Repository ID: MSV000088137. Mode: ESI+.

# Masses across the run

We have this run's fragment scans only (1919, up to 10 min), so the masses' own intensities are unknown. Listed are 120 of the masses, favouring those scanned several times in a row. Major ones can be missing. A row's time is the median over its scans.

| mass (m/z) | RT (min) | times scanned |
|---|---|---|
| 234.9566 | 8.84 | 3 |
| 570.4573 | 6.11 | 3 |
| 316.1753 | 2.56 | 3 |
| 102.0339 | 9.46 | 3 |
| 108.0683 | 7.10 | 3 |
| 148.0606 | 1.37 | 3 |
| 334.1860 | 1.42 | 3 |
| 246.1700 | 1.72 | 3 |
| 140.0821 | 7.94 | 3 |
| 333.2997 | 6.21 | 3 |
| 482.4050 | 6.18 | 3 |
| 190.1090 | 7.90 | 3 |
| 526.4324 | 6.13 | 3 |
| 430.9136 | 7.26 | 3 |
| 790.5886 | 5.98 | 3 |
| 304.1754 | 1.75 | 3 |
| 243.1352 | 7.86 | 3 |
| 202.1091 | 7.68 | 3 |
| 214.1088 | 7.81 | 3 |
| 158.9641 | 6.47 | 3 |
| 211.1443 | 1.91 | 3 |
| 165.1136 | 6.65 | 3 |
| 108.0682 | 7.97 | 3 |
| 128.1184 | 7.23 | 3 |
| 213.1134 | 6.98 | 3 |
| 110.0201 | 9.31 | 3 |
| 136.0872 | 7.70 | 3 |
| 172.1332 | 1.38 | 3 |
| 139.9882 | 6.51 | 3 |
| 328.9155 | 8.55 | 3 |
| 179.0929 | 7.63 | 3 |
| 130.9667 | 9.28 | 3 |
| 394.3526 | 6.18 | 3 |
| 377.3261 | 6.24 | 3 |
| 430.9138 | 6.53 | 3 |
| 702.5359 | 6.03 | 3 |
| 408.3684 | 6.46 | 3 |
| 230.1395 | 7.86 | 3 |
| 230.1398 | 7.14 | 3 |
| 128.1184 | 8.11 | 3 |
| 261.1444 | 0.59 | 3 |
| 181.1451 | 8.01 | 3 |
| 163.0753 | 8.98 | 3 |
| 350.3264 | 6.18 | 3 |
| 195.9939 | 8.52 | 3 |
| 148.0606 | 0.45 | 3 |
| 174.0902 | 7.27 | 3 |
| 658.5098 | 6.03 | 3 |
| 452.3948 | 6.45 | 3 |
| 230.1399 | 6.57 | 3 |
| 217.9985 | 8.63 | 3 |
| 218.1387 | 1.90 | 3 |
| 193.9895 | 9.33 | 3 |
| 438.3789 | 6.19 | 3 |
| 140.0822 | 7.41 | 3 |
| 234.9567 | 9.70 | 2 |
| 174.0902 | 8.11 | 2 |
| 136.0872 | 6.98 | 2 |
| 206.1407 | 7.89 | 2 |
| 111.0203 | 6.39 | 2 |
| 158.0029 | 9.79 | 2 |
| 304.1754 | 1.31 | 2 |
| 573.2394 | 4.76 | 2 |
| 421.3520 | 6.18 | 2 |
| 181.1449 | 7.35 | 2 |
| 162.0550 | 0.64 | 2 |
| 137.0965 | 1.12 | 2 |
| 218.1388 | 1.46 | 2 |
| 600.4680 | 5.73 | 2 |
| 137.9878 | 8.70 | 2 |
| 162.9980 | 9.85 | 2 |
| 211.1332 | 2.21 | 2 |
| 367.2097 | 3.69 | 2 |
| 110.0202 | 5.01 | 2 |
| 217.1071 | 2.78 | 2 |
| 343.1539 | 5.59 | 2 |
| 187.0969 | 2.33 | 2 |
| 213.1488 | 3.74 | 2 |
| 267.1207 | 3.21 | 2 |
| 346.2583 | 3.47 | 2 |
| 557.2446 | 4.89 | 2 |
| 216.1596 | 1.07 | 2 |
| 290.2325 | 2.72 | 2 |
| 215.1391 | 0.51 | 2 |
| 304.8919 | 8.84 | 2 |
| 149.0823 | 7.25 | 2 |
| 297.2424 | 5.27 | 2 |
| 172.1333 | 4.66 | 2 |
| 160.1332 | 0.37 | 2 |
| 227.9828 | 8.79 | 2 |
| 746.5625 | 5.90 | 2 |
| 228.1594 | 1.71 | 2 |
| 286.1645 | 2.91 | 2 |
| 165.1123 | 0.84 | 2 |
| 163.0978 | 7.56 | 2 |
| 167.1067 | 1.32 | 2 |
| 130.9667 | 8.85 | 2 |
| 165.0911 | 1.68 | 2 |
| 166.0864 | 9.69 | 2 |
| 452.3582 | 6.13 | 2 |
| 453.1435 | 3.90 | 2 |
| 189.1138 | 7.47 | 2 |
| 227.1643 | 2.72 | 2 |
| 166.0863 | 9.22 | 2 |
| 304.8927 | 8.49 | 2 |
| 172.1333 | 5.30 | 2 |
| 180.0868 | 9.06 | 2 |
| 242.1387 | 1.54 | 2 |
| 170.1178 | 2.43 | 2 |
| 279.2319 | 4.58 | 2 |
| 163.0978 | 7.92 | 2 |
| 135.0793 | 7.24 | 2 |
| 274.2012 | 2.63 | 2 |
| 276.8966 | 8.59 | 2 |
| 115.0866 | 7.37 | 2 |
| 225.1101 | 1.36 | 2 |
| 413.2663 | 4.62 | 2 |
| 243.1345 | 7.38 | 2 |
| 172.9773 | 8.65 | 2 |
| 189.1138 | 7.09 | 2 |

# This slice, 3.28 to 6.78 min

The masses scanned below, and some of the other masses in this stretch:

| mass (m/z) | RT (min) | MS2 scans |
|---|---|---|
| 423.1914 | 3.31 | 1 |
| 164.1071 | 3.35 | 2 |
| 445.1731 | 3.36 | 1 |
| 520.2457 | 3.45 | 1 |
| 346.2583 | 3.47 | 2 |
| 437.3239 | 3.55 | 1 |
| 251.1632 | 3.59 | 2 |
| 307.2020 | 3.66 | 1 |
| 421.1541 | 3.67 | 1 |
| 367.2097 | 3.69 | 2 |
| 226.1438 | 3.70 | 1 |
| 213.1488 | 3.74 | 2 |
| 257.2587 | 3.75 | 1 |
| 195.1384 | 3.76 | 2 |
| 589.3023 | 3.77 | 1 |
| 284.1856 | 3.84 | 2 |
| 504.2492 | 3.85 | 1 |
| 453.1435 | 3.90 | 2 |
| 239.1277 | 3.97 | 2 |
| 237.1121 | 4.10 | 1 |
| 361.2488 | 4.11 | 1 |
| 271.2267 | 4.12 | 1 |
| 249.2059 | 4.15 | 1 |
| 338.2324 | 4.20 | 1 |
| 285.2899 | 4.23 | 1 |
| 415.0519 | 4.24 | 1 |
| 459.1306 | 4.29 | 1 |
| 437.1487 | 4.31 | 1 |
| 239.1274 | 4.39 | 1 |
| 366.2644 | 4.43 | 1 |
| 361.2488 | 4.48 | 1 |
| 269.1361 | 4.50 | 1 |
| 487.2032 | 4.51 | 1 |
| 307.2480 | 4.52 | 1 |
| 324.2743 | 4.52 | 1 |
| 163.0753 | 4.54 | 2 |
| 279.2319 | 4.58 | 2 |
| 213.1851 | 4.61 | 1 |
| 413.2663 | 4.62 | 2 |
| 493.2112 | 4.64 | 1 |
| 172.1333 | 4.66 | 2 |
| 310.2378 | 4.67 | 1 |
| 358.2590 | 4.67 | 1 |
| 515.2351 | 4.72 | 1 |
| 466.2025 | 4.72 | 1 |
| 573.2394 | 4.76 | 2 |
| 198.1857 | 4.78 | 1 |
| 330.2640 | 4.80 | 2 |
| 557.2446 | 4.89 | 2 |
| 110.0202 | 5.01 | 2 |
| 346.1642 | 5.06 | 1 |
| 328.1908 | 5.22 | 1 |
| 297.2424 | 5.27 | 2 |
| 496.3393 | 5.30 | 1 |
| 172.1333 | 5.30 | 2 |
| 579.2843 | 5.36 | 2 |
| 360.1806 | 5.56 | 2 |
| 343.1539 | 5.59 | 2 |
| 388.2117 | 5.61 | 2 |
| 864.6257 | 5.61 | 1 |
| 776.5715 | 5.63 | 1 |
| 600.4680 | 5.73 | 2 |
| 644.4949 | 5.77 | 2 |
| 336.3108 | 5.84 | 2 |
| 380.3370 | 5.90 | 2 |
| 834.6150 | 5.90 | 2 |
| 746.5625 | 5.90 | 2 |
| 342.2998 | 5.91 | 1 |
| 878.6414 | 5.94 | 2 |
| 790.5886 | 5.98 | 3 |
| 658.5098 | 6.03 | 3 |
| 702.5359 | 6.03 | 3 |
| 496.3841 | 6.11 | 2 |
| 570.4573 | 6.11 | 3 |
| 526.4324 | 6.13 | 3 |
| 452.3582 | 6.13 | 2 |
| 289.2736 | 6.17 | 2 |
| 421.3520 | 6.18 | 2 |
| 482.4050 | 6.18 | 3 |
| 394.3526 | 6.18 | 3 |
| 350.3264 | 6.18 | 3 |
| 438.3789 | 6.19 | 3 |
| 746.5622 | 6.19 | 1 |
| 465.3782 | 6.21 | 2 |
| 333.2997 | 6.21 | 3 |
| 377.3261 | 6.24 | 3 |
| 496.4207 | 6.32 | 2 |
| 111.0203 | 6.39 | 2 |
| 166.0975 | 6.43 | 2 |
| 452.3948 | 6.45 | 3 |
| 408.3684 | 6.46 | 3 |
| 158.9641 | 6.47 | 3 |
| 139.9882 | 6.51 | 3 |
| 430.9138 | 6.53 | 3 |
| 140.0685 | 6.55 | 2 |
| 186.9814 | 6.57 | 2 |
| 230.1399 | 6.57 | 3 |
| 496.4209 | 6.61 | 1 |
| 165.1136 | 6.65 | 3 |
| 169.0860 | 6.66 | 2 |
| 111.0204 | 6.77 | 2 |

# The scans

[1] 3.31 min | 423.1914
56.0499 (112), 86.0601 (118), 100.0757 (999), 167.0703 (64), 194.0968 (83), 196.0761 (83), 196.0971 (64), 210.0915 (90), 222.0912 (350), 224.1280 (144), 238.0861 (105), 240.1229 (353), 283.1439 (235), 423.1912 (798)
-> Fragments: 240.1229 C12H18NO4+, 100.0757 C5H10NO+. [M+H]+ of C24H26N2O5; a weak lead is COc1cc(O)ccc1OCCNCC(O)COc1cccc2[nH]c3ccccc3c12 or something close to it. (p = 0.53).
Chance of each structure for C24H26N2O5 [M+H]+: COc1cc(O)ccc1OCCNCC(O)COc1cccc2[nH]c3ccccc3c12 (0.42); COc1ccc(O)cc1OCCNCC(O)COc1cccc2[nH]c3ccccc3c12 (0.21); COc1ccccc1OCCNCC(O)COc1ccc(O)c2[nH]c3ccccc3c12 (0.04); something else (0.33)

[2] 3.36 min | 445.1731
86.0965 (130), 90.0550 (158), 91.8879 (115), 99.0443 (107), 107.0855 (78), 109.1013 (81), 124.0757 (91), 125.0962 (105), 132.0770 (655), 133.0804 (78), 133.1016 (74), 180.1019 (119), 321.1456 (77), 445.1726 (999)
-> Appears at about the same time as scan 1, and the two masses fit one molecule, C24H26N2O5, as [M+H]+ there and [M+Na]+ here. The ion is then C24H26N2NaO5+.

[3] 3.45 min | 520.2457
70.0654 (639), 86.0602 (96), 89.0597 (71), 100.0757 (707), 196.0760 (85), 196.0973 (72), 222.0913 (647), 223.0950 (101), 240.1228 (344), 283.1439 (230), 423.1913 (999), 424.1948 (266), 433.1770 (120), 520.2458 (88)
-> Assigned ions: 423.1913 C24H27N2O5+, 222.0913 C15H12NO+, 100.0757 C5H10NO+, 70.0654 C4H8N+. Ion formula probably C29H34N3O6+. (p = 0.56)

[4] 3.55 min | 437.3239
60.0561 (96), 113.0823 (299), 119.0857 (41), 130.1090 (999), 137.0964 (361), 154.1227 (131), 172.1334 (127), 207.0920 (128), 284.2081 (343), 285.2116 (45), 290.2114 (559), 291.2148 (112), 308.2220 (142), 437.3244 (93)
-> Small ions: 172.1334 C9H18NO2+, 154.1227 C9H16NO+, 137.0964 C9H13O+, 113.0823 C4H9N4+. Tentative formulas, best first: C22H41N6O3+, score 0.21.

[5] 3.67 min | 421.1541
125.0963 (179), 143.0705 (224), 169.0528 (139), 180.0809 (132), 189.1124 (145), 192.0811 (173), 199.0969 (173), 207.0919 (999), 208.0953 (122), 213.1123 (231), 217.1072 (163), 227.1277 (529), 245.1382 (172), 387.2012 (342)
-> Assigned ions: 207.0919 C14H11N2+, 192.0811 C14H10N+, 180.0809 C13H10N+, 169.0528 C8H10ClN2+, 125.0963 C8H13O+. Likely Losartan Carboxaldehyde, CCCCc1nc(Cl)c(C=O)n1Cc1ccc(-c2ccccc2-c2nn[nH]n2)cc1 or a close isomer (C22H21ClN6O, [M+H]+).

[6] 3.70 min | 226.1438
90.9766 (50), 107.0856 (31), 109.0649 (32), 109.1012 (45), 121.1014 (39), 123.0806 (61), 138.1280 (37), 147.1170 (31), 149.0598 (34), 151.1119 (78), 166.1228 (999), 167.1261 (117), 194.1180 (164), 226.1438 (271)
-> C12H20NO3+; most likely C12H19NO3 as [M+H]+. No structure assigned. (p = 0.94). Likely class: Carboxylic acids and derivatives.
Chance of each structure for C12H19NO3 [M+H]+: methyl 2-(3-oxo-2-azaspiro[4.5]decan-2-yl)acetate, COC(=O)CN1CC2(CCCCC2)CC1=O (in silico) (0.20); something else (0.80)

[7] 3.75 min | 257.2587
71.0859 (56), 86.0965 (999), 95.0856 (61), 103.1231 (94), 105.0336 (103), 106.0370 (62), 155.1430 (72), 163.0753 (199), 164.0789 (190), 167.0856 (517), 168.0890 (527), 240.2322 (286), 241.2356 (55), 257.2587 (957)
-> Losses from the precursor: NH3 to 240.2322. Peaks explained: 240.2322 C15H30NO+, 86.0965 C5H12N+. C15H33N2O+; most likely C15H32N2O as [M+H]+. No structure assigned.

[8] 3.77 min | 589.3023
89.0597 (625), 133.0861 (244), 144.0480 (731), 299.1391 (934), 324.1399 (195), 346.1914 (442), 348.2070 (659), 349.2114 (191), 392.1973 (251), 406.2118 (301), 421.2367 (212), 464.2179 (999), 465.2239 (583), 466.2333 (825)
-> Fragment formulas: 466.2333 C26H32N3O5+, 464.2179 C26H30N3O5+, 348.2070 C22H26N3O+, 299.1391 C17H19N2O3+. C33H41N4O6+; most likely C33H40N4O6 as [M+H]+. No structure assigned. (p = 0.93) Likely class: Tetrapyrroles and derivatives.

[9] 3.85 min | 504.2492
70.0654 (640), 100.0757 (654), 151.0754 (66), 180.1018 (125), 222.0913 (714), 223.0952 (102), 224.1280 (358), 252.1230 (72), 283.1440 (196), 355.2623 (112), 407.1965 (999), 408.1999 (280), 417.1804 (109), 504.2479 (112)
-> C29H34N3O5+; most likely C29H33N3O5 as [M+H]+. No structure assigned. (p = 0.99).
Chance of each structure for C29H33N3O5 [M+H]+: COc1ccccc1OCCNCC(COc1cccc2[nH]c3ccccc3c12)OC(=O)C1CCCN1 (in silico) (0.09); COc1ccccc1OCCN(CC(O)COc1cccc2[nH]c3ccccc3c12)C(=O)C1CCCN1 (in silico) (0.08); something else (0.83)

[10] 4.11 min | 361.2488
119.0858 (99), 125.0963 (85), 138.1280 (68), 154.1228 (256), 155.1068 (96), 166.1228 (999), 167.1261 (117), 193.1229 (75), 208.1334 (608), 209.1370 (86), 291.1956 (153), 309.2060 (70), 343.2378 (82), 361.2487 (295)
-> C21H33N2O3+; most likely C21H32N2O3 as [M+H]+. No structure assigned. (p = 0.93)

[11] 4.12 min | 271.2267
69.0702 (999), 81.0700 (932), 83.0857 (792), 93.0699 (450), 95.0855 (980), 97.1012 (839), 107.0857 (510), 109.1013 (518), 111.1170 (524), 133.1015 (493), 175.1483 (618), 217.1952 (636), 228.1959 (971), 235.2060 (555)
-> Assigned ions: 97.1012 C7H13+, 95.0855 C7H11+, 81.0700 C6H9+, 69.0702 C5H9+. The ion is C16H31O3+. (p = 0.99)

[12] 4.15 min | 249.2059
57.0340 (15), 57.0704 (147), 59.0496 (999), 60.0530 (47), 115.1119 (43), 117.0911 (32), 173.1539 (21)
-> Fragments: 115.1119 C7H15O+, 59.0496 C3H7O+, 57.0704 C4H9+. C13H29O4+; most likely C13H28O4 as [M+H]+. No structure assigned. (p = 0.99). Likely class: Organooxygen compounds.
Chance of each structure for C13H28O4 [M+H]+: Tri(propylene glycol) butyl ether, CCCCOCC(C)OCC(C)OCC(C)O (0.11); 2-[2-(2-butoxypropoxy)propoxy]propan-1-ol, CCCCOC(C)COC(C)COC(C)CO (0.04); 3-[3-(3-butoxypropoxy)propoxy]propan-1-ol, CCCCOCCCOCCCOCCCO (0.03); something else (0.82)

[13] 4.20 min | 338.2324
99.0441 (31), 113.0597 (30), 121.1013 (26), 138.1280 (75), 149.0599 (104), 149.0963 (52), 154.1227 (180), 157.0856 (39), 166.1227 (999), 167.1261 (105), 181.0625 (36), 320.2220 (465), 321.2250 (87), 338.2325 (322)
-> Peaks explained: 320.2220 C19H30NO3+, 166.1227 C10H16NO+, 154.1227 C9H16NO+, 149.0963 C10H13O+, 149.0599 C9H9O2+, 138.1280 C9H16N+. The ion is C19H32NO4+. (p = 1.00)

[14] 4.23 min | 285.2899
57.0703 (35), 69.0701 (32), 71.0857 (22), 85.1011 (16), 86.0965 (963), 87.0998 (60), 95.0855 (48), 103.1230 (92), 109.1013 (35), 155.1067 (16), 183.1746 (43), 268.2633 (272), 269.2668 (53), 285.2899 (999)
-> Peaks explained: 268.2633 C17H34NO+, 183.1746 C12H23O+, 103.1230 C5H15N2+, 95.0855 C7H11+, 86.0965 C5H12N+. C17H37N2O+; most likely C17H36N2O as [M+H]+. No structure assigned. (p = 0.99). Likely class: Fatty Acyls.
Chance of each structure for C17H36N2O [M+H]+: N-(5-aminopentyl)dodecanamide, CCCCCCCCCCCC(=O)NCCCCCN (in silico) (0.09); 7-amino-N-decylheptanamide, CCCCCCCCCCNC(=O)CCCCCCN (0.05); N-(6-aminohexyl)undecanamide, CCCCCCCCCCC(=O)NCCCCCCN (0.03); something else (0.83)

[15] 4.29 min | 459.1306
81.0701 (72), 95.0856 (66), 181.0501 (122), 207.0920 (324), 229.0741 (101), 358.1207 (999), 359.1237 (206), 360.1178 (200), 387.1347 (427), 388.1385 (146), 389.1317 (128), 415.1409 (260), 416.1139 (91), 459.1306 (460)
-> Best structure, with high confidence: Losartan carboxylic acid, CCCCc1nc(Cl)c(C(=O)O)n1Cc1ccc(-c2ccccc2-c2nn[nH]n2)cc1 (C22H21ClN6O2, [M+Na]+). (p = 0.97).
Chance of each structure for C22H21ClN6O2 [M+Na]+: Losartan carboxylic acid, CCCCc1nc(Cl)c(C(=O)O)n1Cc1ccc(-c2ccccc2-c2nn[nH]n2)cc1 (0.97); something else (0.03)

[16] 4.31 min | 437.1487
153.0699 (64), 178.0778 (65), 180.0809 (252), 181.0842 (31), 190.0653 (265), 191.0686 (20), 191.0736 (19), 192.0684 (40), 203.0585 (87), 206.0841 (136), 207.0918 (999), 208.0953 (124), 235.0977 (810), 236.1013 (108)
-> Elutes with scan 15, and the two masses fit one molecule, C22H21ClN6O2, as [M+Na]+ there and [M+H]+ here. Assigned ions: 235.0977 C14H11N4+, 207.0918 C14H11N2+, 203.0585 C8H12ClN2O2+, 190.0653 C14H8N+, 180.0809 C13H10N+, 153.0699 C12H9+. [M+H]+, C22H21ClN6O2, CCCCc1nc(Cl)c(C(=O)O)n1Cc1ccc(-c2ccccc2-c2nn[nH]n2)cc1, Losartan carboxylic acid [level 2]. Belongs to Benzenoids > Benzene and substituted derivatives.

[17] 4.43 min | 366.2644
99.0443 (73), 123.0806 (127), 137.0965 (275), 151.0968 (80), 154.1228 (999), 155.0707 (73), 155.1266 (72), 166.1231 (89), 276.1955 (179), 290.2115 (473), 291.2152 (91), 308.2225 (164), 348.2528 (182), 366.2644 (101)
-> Peaks explained: 348.2528 C21H34NO3+, 308.2225 C18H30NO3+, 290.2115 C18H28NO2+, 276.1955 C17H26NO2+, 154.1228 C9H16NO+, 137.0965 C9H13O+. C21H36NO4+; most likely C21H35NO4 as [M+H]+. No structure assigned. (p = 0.81)

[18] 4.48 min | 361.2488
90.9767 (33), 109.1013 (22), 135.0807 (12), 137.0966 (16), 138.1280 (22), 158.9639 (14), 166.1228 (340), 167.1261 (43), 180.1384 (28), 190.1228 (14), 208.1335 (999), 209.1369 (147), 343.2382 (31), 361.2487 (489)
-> Fragments: 208.1335 C12H18NO2+, 166.1228 C10H16NO+. C21H33N2O3+; most likely C21H32N2O3 as [M+H]+. No structure assigned. (p = 0.72).
Chance of each structure for C21H32N2O3 [M+H]+: O=C(CN1CC2(CCCCC2)CC1=O)CN1CC2(CCCCC2)CC1=O (in silico) (0.13); something else (0.87)

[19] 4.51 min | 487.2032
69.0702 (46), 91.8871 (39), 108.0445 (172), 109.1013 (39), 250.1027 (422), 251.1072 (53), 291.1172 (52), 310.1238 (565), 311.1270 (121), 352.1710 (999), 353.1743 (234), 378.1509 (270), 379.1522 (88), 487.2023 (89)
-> Peaks explained: 378.1509 C23H21FNO3+, 291.1172 C23H15+, 250.1027 C17H13FN+, 108.0445 C6H6NO+, 69.0702 C5H9+. C29H28FN2O4+; most likely C29H27FN2O4 as [M+H]+. No structure assigned. (p = 0.96).
Chance of each structure for C29H27FN2O4 [M+H]+: CC(C)c1c(C(=O)Nc2ccc(O)cc2)c(-c2ccccc2)c(-c2ccc(F)cc2)n1CCC(=O)O (in silico) (0.22); something else (0.78)

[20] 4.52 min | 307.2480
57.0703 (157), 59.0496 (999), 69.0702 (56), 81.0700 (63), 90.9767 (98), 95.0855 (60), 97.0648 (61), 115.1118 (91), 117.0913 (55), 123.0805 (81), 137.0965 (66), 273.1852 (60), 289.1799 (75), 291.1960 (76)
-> Peaks explained: 115.1118 C7H15O+, 59.0496 C3H7O+, 57.0703 C4H9+. C16H35O5+; most likely C16H34O5 as [M+H]+. No structure assigned. (p = 0.99). Likely class: Organooxygen compounds.
Chance of each structure for C16H34O5 [M+H]+: CCCCOCC(C)OCC(C)OCC(C)OCC(C)O (0.30); 2-[2-[2-(2-butoxypropoxy)propoxy]propoxy]propan-1-ol, CCCCOC(C)COC(C)COC(C)COC(C)CO (0.05); 3-[3-[3-(3-butoxypropoxy)propoxy]propoxy]propan-1-ol, CCCCOCCCOCCCOCCCOCCCO (0.04); 2-[2-[2-(2-butan-2-yloxypropoxy)propoxy]propoxy]propan-1-ol, CCC(C)OC(C)COC(C)COC(C)COC(C)CO (0.04); CC(C)COC(C)COC(C)COC(C)COC(C)CO (0.03); something else (0.54)

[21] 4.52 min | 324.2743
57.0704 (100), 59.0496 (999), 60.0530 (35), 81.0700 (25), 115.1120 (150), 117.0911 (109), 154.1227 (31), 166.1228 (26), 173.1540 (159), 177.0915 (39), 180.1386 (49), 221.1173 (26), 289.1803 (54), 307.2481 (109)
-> Comes out with scan 20, and together they fit one molecule, C16H34O5, as [M+H]+ there and [M+NH4]+ here. So this ion is probably C16H38NO5+.

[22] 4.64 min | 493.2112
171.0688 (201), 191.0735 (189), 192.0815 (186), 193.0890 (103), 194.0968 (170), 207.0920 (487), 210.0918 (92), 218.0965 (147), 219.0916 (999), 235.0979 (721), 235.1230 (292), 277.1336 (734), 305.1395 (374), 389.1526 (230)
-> Assigned ions: 277.1336 C18H17N2O+, 219.0916 C15H11N2+. C26H30ClN6O2+; most likely C26H29ClN6O2 as [M+H]+. No structure assigned. (p = 0.96)

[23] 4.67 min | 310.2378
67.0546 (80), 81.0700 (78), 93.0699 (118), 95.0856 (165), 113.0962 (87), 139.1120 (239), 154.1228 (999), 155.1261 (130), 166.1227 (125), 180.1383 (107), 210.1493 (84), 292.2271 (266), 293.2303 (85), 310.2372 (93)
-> Fragment formulas: 292.2271 C18H30NO2+, 154.1228 C9H16NO+, 139.1120 C9H15O+, 95.0856 C7H11+. The ion is C18H32NO3+. (p = 0.99)

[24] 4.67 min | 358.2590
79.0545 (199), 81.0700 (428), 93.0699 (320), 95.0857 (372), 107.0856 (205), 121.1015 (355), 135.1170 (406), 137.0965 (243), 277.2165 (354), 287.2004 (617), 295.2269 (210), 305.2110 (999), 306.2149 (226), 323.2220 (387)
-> Assigned ions: 305.2110 C19H29O3+, 287.2004 C19H27O2+, 135.1170 C10H15+, 81.0700 C6H9+. The ion is C19H36NO5+. (p = 0.99)

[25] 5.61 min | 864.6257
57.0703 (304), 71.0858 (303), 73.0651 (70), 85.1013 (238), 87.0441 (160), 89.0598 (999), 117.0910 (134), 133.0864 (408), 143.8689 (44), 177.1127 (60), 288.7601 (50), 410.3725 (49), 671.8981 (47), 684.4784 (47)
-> Peaks explained: 133.0864 C6H13O3+, 89.0598 C4H9O2+. C42H90NO16+; most likely C42H86O16 as [M+NH4]+. No structure assigned. (p = 0.88) Likely class: Organooxygen compounds.

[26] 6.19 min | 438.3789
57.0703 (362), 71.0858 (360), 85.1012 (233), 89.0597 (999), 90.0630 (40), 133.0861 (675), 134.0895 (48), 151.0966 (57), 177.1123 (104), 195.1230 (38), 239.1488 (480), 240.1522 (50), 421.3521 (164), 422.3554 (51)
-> Fragments: 239.1488 C10H23O6+, 71.0858 C5H11+, 57.0703 C4H9+. C23H52NO6+; most likely C23H48O6 as [M+NH4]+. No structure assigned. (p = 0.99) Likely class: Organooxygen compounds.

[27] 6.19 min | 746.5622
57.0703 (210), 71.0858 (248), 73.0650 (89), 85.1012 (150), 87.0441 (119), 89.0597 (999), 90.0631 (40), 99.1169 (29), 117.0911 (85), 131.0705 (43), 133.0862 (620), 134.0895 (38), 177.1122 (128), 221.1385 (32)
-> Assigned ions: 177.1122 C8H17O4+, 133.0862 C6H13O3+, 89.0597 C4H9O2+, 85.1012 C6H13+, 71.0858 C5H11+, 57.0703 C4H9+. C37H80NO13+; most likely C37H76O13 as [M+NH4]+. No structure assigned. (p = 0.98) Likely class: Organooxygen compounds.

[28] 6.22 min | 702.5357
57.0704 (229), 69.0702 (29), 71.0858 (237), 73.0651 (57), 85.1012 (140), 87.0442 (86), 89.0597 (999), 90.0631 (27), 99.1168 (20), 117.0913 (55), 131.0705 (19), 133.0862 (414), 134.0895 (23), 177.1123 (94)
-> Assigned product ions: 133.0862 C6H13O3+, 89.0597 C4H9O2+, 71.0858 C5H11+, 57.0704 C4H9+. C35H76NO12+; most likely C35H72O12 as [M+NH4]+. No structure assigned. (p = 0.96) Likely class: Organooxygen compounds.

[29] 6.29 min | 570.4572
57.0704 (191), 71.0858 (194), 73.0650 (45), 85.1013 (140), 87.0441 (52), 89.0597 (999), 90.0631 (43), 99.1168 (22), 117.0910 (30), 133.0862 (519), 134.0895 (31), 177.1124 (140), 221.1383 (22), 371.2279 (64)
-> Assigned ions: 133.0862 C6H13O3+, 89.0597 C4H9O2+, 71.0858 C5H11+. C29H64NO9+; most likely C29H60O9 as [M+NH4]+. No structure assigned. (p = 0.94).
Chance of each structure for C29H60O9 [M+NH4]+: CCCCCCCCCCCC(C)OCCOCCOCCOCCOCCOCCOCCOCCO (0.26); CCCCCCCCCCCCCOCCOCCOCCOCCOCCOCCOCCOCCO (0.14); CCCCCCCCCCC(CC)OCCOCCOCCOCCOCCOCCOCCOCCO (in silico) (0.04); CCCCCCC(CCCCCC)OCCOCCOCCOCCOCCOCCOCCOCCO (in silico) (0.03); something else (0.53)

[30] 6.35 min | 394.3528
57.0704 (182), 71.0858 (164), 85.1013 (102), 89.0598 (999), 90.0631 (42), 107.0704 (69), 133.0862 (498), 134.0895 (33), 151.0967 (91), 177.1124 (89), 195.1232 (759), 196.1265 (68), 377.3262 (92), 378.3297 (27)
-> Fragment formulas: 195.1232 C8H19O5+, 71.0858 C5H11+, 57.0704 C4H9+. C21H48NO5+; most likely C21H44O5 as [M+NH4]+. No structure assigned. (p = 0.99) Likely class: Organooxygen compounds.

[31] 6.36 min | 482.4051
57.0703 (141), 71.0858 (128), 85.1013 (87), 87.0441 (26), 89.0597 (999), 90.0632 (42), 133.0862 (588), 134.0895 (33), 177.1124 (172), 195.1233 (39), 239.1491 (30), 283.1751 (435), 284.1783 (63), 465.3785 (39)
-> Assigned ions: 283.1751 C12H27O7+, 85.1013 C6H13+, 71.0858 C5H11+, 57.0703 C4H9+. C25H56NO7+; most likely C25H52O7 as [M+NH4]+. No structure assigned. (p = 0.90).
Chance of each structure for C25H52O7 [M+NH4]+: CCCCCCCCCCCCCOCCOCCOCCOCCOCCOCCO (0.28); CCCCCCCCCCCC(C)OCCOCCOCCOCCOCCOCCO (in silico) (0.06); something else (0.66)

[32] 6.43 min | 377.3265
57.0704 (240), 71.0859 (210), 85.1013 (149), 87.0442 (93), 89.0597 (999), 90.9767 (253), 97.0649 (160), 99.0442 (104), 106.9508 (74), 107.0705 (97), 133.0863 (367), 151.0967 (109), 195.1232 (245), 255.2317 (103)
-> Comes out with scan 30, and the two masses fit one molecule, C21H44O5, as [M+NH4]+ there and [M+H]+ here. The ion is then C21H45O5+.
Chance of each structure for C21H44O5 [M+H]+: 2-[2-[2-(2-tridecoxyethoxy)ethoxy]ethoxy]ethanol, CCCCCCCCCCCCCOCCOCCOCCOCCO (0.46); 2-[2-[2-[2-(11-methyldodecoxy)ethoxy]ethoxy]ethoxy]ethanol, CC(C)CCCCCCCCCCOCCOCCOCCOCCO (0.03); something else (0.51)

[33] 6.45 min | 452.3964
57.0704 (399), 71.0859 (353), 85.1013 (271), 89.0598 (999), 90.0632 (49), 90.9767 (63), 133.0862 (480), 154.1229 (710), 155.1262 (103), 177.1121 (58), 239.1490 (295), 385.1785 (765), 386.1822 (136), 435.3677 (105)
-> Peaks explained: 435.3677 C24H51O6+, 239.1490 C10H23O6+, 154.1229 C9H16NO+, 85.1013 C6H13+, 71.0859 C5H11+, 57.0704 C4H9+. The ion is C24H54NO6+. (p = 0.98) Likely class: Organooxygen compounds.

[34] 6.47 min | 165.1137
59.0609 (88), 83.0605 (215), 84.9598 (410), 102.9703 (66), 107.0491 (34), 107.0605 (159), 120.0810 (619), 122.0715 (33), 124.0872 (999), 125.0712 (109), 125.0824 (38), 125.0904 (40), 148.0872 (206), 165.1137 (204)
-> Assigned ions: 148.0872 C8H10N3+, 124.0872 C6H10N3+, 83.0605 C4H7N2+. The ion is C8H13N4+. (p = 1.00)

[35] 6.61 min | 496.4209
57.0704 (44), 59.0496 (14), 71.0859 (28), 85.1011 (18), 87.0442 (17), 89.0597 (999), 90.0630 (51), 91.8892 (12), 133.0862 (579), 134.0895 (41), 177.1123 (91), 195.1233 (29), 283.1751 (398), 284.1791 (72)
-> Assigned ions: 283.1751 C12H27O7+, 57.0704 C4H9+. C26H58NO7+; most likely C26H54O7 as [M+NH4]+. No structure assigned. (p = 0.90) Likely class: Organooxygen compounds.

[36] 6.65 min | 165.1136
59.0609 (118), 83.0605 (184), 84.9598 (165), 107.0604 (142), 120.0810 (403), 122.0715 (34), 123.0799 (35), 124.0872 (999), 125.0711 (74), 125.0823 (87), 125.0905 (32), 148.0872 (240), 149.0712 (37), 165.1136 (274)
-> Assigned ions: 148.0872 C8H10N3+, 124.0872 C6H10N3+. The ion is C8H13N4+. (p = 1.00)

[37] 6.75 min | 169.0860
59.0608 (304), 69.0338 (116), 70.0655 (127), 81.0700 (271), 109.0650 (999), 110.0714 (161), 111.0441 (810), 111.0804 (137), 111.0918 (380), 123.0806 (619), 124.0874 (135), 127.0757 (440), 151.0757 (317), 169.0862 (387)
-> Peaks explained: 127.0757 C7H11O2+, 123.0806 C8H11O+, 111.0441 C6H7O2+, 109.0650 C7H9O+. Ion C9H13O3+; neutral C9H12O3, RDBE 4; structure open.

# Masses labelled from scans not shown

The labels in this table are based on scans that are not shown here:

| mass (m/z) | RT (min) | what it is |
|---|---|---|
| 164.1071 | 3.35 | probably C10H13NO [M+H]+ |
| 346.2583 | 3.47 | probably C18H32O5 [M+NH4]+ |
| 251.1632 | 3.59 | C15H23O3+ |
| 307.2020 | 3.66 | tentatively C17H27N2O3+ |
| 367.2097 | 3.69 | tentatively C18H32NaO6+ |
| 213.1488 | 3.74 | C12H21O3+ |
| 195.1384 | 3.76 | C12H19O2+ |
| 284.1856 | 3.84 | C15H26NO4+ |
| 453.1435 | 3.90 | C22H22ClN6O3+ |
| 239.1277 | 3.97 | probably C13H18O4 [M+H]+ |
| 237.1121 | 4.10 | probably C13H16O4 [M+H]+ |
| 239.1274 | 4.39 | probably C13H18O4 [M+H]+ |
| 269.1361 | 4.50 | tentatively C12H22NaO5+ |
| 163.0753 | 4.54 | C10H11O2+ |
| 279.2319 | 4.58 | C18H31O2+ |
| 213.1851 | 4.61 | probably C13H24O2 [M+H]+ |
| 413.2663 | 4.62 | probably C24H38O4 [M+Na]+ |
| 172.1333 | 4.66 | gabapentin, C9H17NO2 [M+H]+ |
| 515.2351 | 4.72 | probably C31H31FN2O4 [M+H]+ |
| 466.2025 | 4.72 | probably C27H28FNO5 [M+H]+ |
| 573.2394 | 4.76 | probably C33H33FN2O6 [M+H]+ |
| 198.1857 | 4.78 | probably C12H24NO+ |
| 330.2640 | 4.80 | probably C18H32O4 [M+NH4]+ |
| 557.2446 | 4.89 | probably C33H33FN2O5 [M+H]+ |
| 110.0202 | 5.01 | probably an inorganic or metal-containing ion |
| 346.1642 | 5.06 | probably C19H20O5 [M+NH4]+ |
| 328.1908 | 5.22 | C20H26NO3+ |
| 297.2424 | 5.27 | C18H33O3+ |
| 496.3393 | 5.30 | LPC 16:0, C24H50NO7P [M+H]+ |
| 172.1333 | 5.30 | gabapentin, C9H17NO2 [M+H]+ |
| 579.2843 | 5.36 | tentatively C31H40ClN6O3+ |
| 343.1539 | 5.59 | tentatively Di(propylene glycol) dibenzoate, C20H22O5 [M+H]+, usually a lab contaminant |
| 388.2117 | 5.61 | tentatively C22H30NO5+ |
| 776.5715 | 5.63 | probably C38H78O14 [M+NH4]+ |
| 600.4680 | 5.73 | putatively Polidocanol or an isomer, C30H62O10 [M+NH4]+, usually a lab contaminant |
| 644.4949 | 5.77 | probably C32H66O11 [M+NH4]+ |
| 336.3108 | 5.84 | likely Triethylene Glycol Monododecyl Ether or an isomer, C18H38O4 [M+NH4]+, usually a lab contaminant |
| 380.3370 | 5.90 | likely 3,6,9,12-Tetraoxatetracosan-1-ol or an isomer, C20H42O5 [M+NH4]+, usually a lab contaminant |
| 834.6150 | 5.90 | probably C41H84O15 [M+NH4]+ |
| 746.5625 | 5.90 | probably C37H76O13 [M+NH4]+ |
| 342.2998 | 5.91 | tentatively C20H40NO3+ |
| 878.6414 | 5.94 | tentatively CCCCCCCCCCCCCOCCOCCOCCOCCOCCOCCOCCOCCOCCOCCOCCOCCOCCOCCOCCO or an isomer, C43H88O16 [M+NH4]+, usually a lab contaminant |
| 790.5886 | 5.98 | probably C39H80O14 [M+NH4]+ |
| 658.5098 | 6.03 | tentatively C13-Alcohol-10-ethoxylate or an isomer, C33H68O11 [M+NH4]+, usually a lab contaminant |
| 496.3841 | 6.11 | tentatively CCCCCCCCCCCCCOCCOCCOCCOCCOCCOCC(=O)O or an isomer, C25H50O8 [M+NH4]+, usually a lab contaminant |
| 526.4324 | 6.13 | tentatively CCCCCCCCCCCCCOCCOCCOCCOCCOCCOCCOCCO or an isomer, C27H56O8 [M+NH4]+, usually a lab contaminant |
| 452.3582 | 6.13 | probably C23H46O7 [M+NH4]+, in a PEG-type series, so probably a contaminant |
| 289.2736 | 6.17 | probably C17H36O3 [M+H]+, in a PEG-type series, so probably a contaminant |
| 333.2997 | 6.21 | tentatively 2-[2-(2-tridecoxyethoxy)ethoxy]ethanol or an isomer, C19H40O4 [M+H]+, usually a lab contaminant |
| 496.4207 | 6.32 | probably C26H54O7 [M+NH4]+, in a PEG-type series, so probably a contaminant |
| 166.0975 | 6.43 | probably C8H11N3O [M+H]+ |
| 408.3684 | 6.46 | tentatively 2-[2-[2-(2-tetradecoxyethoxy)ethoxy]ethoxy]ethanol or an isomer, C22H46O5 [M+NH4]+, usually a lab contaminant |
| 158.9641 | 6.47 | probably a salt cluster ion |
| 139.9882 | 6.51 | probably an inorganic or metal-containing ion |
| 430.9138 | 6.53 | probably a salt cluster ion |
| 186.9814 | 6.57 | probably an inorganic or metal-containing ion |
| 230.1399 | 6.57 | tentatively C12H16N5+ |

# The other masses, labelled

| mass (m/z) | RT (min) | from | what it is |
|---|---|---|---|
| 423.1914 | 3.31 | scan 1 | tentatively COc1cc(O)ccc1OCCNCC(O)COc1cccc2[nH]c3ccccc3c12 or an isomer, C24H26N2O5 [M+H]+ |
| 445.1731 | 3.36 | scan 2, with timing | probably [M+Na]+ of the molecule that gives 423.1914 (C24H26N2O5) |
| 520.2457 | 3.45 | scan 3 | tentatively C29H34N3O6+ |
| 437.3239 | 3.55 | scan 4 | no label |
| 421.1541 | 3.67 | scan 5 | likely Losartan Carboxaldehyde or an isomer, C22H21ClN6O [M+H]+ |
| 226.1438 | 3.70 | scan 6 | probably C12H19NO3 [M+H]+ |
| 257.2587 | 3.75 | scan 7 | probably C15H32N2O [M+H]+ |
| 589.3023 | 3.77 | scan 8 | probably C33H40N4O6 [M+H]+ |
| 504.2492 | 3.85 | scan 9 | probably C29H33N3O5 [M+H]+ |
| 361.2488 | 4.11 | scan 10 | probably C21H32N2O3 [M+H]+ |
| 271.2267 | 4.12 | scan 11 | C16H31O3+ |
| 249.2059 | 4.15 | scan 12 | probably C13H28O4 [M+H]+ |
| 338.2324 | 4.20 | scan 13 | C19H32NO4+ |
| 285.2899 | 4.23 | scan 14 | probably C17H36N2O [M+H]+ |
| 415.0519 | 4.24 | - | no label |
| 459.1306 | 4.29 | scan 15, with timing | probably [M+Na]+ of the molecule that gives 437.1487 (putatively Losartan carboxylic acid) |
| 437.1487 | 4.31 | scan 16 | putatively Losartan carboxylic acid, C22H21ClN6O2 [M+H]+ |
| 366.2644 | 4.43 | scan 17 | probably C21H35NO4 [M+H]+ |
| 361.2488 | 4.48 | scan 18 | probably C21H32N2O3 [M+H]+ |
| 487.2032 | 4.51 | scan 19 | probably C29H27FN2O4 [M+H]+ |
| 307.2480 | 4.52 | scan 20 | probably C16H34O5 [M+H]+ |
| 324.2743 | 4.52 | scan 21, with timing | probably [M+NH4]+ of the molecule that gives 307.2480 (C16H34O5) |
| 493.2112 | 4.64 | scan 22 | probably C26H29ClN6O2 [M+H]+ |
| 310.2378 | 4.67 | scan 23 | C18H32NO3+ |
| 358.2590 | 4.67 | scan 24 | C19H36NO5+ |
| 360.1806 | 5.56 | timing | probably [M+NH4]+ of the molecule that gives 343.1539 (tentatively Di(propylene glycol) dibenzoate), usually a lab contaminant |
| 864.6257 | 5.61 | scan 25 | probably C42H86O16 [M+NH4]+ |
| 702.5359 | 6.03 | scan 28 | probably C35H72O12 [M+NH4]+ |
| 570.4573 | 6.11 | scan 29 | probably C29H60O9 [M+NH4]+, in a PEG-type series, so probably a contaminant |
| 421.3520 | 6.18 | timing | probably [M+H]+ of the molecule that gives 438.3789 (C23H48O6), in a PEG-type series, so probably a contaminant |
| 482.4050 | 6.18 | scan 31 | probably C25H52O7 [M+NH4]+, in a PEG-type series, so probably a contaminant |
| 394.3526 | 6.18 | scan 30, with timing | probably [M+NH4]+ of the molecule that gives 377.3261 (C21H44O5), in a PEG-type series, so probably a contaminant |
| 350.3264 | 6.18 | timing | probably [M+NH4]+ of the molecule that gives 333.2997 (tentatively 2-[2-(2-tridecoxyethoxy)ethoxy]ethanol or an isomer), usually a lab contaminant |
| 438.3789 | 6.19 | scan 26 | probably C23H48O6 [M+NH4]+, in a PEG-type series, so probably a contaminant |
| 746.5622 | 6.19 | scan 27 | probably C37H76O13 [M+NH4]+ |
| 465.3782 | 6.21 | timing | probably [M+H]+ of the molecule that gives 482.4050 (C25H52O7), in a PEG-type series, so probably a contaminant |
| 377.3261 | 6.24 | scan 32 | probably C21H44O5 [M+H]+, in a PEG-type series, so probably a contaminant |
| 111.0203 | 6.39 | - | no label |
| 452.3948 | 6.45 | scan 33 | C24H54NO6+, in a PEG-type series, so probably a contaminant |
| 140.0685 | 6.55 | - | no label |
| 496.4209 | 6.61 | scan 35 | probably C26H54O7 [M+NH4]+, in a PEG-type series, so probably a contaminant |
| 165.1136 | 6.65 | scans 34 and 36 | C8H13N4+ |
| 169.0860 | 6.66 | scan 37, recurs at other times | C9H13O3+ (perhaps background, or a peak's tail) |
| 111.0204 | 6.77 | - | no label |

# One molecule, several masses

- At 3.31 min, 2 masses probably come from one molecule, tentatively COc1cc(O)ccc1OCCNCC(O)COc1cccc2[nH]c3ccccc3c12 or an isomer (C24H26N2O5): 423.1914 [M+H]+ and 445.1731 [M+Na]+.
- At 4.31 min, 2 masses probably come from one molecule, putatively Losartan carboxylic acid (C22H21ClN6O2): 437.1487 [M+H]+ and 459.1306 [M+Na]+.
- At 4.52 min, 2 masses probably come from one molecule, C16H34O5: 307.2480 [M+H]+ and 324.2743 [M+NH4]+.
- At 5.59 min, 2 masses probably come from one molecule, tentatively Di(propylene glycol) dibenzoate (C20H22O5), usually a lab contaminant: 343.1539 [M+H]+ and 360.1806 [M+NH4]+.
- At 6.18 min, 2 masses probably come from one molecule, C25H52O7, in a PEG-type series, so probably a contaminant: 482.4050 [M+NH4]+ and 465.3782 [M+H]+.
- At 6.19 min, 2 masses probably come from one molecule, C23H48O6, in a PEG-type series, so probably a contaminant: 438.3789 [M+NH4]+ and 421.3520 [M+H]+.
- At 6.21 min, 2 masses probably come from one molecule, tentatively 2-[2-(2-tridecoxyethoxy)ethoxy]ethanol or an isomer (C19H40O4), usually a lab contaminant: 333.2997 [M+H]+ and 350.3264 [M+NH4]+.
- At 6.24 min, 2 masses probably come from one molecule, C21H44O5, in a PEG-type series, so probably a contaminant: 377.3261 [M+H]+ and 394.3526 [M+NH4]+.